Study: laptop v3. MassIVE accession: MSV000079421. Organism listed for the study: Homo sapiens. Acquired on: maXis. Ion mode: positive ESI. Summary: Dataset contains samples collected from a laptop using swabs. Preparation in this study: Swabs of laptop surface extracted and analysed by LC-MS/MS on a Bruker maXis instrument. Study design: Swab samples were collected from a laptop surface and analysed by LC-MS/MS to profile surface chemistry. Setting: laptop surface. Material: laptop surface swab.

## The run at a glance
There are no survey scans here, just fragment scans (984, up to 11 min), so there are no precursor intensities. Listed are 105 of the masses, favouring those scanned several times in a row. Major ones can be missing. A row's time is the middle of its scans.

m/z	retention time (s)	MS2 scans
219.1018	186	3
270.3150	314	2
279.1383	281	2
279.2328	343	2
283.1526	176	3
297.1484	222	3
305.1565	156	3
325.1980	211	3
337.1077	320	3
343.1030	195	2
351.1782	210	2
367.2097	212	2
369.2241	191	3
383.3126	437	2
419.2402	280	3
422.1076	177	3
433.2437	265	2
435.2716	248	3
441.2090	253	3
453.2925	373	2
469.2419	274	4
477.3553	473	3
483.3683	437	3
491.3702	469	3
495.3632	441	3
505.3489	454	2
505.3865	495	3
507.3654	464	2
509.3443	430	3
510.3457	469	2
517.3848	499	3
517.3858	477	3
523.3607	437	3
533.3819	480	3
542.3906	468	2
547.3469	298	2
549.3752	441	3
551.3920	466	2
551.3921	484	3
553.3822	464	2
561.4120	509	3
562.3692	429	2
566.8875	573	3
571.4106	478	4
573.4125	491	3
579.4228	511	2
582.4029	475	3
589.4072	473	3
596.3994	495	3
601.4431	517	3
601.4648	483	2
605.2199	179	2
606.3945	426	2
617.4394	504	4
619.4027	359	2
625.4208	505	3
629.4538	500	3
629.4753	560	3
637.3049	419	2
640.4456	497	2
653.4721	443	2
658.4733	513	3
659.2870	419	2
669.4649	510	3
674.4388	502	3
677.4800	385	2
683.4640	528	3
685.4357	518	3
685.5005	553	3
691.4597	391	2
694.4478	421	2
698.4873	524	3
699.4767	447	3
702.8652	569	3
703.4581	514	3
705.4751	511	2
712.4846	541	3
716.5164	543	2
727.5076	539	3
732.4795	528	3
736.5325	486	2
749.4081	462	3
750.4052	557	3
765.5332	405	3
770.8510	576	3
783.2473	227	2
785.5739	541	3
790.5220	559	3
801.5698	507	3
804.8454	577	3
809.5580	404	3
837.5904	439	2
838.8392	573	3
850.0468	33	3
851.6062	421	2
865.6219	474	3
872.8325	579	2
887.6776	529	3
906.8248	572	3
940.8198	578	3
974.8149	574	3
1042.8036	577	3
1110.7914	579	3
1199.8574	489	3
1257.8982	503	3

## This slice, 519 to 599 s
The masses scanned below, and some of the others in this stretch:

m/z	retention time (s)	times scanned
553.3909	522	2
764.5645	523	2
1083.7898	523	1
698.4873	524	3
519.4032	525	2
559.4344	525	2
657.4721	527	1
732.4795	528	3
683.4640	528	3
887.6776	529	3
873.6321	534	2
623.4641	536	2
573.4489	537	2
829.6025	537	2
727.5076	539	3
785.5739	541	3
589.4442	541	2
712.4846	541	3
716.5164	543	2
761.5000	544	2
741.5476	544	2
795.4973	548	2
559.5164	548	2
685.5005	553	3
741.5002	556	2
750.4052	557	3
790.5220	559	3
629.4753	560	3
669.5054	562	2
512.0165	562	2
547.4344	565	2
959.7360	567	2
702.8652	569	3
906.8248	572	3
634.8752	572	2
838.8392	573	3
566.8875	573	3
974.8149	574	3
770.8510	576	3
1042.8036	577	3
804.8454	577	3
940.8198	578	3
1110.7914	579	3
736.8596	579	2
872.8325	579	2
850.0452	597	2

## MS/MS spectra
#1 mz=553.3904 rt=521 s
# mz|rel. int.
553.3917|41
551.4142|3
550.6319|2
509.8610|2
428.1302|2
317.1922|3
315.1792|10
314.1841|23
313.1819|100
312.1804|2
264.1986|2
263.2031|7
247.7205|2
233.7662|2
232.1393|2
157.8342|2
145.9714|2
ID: Best ion formula, uncertain: C30H58NaO5S+.
Ranked candidates for C30H58O5S [M+Na]+:
  Didodecyl 3,3'-sulphinylbispropionate, CCCCCCCCCCCCOC(=O)CC[S+]([O-])CCC(=O)OCCCCCCCCCCCC, p=35%
  something else, p=65%

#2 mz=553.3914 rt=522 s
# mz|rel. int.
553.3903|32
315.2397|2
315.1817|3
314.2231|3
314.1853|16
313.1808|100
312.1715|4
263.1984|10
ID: Best ion formula, uncertain: C30H58NaO5S+.
Ranked candidates for C30H58O5S [M+Na]+:
  Didodecyl 3,3'-sulphinylbispropionate, CCCCCCCCCCCCOC(=O)CC[S+]([O-])CCC(=O)OCCCCCCCCCCCC, p=37%
  something else, p=63%

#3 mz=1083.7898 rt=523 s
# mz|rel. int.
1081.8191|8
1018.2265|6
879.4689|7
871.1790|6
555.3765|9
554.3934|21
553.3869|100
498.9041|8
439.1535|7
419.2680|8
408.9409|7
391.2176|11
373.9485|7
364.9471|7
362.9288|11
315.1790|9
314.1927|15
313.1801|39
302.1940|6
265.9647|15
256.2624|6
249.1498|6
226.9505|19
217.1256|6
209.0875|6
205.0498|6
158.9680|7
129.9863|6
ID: Best ion formula, uncertain: C66H108NaO10+. This ion alone may not settle the call. Much of the strong signal is not assigned to this ion.

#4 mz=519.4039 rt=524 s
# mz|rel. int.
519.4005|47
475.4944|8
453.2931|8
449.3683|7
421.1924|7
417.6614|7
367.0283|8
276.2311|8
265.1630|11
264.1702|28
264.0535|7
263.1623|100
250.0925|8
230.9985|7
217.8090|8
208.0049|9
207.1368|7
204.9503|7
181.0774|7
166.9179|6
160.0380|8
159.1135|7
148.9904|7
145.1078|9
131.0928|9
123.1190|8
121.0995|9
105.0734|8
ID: Best ion formula, uncertain: C32H55O5+.

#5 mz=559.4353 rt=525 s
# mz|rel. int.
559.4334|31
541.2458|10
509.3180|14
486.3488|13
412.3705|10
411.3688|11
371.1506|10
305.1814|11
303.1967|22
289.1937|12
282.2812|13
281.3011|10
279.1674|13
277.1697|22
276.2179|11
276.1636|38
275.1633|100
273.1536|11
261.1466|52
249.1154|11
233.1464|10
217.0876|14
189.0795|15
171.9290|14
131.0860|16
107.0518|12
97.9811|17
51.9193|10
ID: The ion is C35H59O5+. A better scan would help confirm this. Much of the strong signal is not assigned to this ion.

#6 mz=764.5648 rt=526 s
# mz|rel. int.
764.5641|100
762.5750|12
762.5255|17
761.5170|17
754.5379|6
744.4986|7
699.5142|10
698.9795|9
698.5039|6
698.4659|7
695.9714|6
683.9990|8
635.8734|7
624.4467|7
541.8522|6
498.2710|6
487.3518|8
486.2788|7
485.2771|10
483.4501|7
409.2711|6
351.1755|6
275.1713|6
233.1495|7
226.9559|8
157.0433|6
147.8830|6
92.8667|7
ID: Best ion formula, uncertain: C42H79NNaO9+. This ion alone may not settle the call.

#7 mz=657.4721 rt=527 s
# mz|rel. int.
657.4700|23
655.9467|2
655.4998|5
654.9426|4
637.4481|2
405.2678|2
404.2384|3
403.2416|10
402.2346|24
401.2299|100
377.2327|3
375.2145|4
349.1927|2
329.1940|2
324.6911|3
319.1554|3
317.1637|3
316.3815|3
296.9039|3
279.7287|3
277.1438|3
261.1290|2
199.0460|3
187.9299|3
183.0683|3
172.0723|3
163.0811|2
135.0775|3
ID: Best ion formula, uncertain: C38H66NaO7+. A better scan would help confirm this.

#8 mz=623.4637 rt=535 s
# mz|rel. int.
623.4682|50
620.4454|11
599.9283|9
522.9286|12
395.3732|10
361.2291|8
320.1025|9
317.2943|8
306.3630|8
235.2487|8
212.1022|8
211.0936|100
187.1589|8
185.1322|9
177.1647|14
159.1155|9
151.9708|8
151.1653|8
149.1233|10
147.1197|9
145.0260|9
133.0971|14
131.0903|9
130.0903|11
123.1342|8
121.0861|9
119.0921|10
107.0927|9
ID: Small ions: 133.0971 C5H13N2O2+, 121.0861 C5H13O3+.

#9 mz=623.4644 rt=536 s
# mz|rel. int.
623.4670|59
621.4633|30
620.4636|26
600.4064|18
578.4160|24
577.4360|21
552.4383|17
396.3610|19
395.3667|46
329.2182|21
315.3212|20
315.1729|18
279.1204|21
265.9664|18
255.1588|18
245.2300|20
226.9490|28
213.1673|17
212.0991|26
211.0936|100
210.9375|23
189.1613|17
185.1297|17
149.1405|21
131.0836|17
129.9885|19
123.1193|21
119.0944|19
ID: Small ions: 149.1405 C5H17N4O+.

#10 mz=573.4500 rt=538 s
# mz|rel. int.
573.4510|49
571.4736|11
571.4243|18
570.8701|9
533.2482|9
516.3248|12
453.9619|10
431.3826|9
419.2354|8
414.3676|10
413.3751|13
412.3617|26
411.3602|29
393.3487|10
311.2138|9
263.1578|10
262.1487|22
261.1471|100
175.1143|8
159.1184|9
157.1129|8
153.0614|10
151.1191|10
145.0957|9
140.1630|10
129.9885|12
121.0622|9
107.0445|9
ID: Best ion formula, uncertain: C36H61O5+.

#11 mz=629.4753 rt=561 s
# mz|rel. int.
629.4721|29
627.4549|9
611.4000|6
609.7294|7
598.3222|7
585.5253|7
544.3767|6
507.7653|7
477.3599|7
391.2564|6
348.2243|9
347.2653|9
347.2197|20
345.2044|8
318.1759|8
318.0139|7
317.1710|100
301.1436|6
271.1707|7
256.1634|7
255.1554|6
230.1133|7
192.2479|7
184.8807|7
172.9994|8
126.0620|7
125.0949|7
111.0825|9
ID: Best ion formula, uncertain: C39H65O6+. A better scan would help confirm this.

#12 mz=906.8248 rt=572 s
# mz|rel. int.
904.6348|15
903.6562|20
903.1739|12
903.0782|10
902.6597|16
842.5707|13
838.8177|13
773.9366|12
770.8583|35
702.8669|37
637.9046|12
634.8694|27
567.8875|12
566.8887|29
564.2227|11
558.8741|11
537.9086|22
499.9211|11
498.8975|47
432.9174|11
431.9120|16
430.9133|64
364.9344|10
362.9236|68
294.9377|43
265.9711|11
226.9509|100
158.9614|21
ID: Likely salt cluster ion.

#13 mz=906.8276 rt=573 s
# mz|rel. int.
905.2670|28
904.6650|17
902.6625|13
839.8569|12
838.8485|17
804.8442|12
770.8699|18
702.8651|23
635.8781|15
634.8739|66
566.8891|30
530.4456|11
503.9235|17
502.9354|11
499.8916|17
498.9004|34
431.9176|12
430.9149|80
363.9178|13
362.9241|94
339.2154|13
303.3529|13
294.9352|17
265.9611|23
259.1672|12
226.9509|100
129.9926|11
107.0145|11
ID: Likely salt cluster ion.

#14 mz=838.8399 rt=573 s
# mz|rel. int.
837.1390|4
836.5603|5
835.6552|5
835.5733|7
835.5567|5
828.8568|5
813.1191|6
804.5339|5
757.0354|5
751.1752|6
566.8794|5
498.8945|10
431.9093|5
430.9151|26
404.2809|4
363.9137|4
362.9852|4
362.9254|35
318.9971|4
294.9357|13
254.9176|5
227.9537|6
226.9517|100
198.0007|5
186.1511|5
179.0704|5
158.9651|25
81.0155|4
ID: Likely salt cluster ion.

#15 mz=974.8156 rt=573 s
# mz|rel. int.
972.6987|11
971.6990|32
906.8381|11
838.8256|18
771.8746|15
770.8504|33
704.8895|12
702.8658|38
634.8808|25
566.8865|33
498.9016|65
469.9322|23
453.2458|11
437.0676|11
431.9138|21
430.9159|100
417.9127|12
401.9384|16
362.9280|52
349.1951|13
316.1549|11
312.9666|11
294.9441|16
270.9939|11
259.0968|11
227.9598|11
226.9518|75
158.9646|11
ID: Fragments: 349.1951 C27H25+, 316.1549 C18H22NO4+, 259.0968 C15H15O4+. Best ion formula, uncertain: C63H108NO6+. Much of the strong signal is not assigned to this ion.

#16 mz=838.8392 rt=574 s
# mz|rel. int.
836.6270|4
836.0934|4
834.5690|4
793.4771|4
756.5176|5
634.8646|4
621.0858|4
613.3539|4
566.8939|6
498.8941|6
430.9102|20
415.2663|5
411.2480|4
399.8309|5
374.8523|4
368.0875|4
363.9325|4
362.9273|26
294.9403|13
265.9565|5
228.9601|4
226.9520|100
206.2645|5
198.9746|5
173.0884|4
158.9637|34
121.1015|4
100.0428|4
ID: Likely salt cluster ion.

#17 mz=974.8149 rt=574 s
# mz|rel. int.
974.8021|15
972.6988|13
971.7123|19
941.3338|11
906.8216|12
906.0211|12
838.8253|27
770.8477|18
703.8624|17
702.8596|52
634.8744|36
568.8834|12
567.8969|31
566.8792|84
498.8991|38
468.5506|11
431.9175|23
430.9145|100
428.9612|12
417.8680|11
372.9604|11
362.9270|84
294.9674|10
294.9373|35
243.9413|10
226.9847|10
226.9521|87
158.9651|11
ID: Best ion formula, uncertain: C63H108NO6+. Much of the strong signal is not assigned to this ion.

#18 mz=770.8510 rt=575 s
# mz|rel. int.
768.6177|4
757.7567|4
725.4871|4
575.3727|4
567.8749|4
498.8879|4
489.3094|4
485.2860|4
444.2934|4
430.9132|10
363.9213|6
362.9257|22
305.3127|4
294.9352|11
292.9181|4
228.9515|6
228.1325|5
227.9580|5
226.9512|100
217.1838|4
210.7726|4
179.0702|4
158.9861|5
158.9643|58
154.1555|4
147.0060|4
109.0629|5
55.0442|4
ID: Likely salt cluster ion.

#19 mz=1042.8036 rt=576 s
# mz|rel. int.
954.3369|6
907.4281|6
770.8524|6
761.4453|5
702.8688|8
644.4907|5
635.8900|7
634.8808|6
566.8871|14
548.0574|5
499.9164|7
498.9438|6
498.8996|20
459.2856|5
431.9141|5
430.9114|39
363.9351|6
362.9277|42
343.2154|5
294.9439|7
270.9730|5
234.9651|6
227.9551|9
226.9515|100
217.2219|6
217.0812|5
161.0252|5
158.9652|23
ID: Likely salt cluster ion.

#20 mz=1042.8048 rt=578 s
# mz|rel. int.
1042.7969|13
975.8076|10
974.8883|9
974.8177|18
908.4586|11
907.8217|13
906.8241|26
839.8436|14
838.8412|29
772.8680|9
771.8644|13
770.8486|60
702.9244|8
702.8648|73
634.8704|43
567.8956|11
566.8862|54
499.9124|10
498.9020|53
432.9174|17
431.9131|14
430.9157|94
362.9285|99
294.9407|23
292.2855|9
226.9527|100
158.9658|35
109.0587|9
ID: Best ion formula, uncertain: C64H109NNaO8+. This ion alone may not settle the call. Much of the strong signal is not assigned to this ion.

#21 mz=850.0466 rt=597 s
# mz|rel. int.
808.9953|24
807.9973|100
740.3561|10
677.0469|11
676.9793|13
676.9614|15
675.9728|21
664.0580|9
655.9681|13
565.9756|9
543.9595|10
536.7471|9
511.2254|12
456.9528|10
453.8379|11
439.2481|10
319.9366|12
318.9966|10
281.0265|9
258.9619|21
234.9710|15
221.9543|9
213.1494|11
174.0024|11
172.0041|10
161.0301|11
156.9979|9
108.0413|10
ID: Losses from the precursor: C3H6 to 807.9973.

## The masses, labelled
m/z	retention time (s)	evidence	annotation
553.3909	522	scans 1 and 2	tentatively C30H58NaO5S+
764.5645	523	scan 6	tentatively C42H79NNaO9+
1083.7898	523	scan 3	tentatively C66H108NaO10+ (the spectrum may be mixed)
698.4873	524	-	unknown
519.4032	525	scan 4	tentatively C32H55O5+
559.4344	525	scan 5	probably C35H59O5+ (the spectrum may be mixed)
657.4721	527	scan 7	tentatively C38H66NaO7+
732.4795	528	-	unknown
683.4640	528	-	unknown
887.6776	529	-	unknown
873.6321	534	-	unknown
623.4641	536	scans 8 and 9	unknown
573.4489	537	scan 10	tentatively C36H61O5+
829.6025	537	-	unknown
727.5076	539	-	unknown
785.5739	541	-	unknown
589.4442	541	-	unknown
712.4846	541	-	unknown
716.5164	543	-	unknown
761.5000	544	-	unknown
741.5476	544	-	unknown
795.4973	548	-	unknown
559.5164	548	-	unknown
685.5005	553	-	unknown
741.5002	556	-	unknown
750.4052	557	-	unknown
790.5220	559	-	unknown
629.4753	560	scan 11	tentatively C39H65O6+
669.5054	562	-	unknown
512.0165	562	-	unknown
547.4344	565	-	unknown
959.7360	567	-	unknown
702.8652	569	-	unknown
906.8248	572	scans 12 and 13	probably a salt cluster ion
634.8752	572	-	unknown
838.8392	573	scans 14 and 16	probably a salt cluster ion
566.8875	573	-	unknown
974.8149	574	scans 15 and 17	tentatively C63H108NO6+ (the spectrum may be mixed)
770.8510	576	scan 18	probably a salt cluster ion
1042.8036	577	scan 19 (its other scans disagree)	probably a salt cluster ion
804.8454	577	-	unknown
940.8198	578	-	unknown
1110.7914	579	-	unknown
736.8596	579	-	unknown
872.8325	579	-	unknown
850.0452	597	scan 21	unknown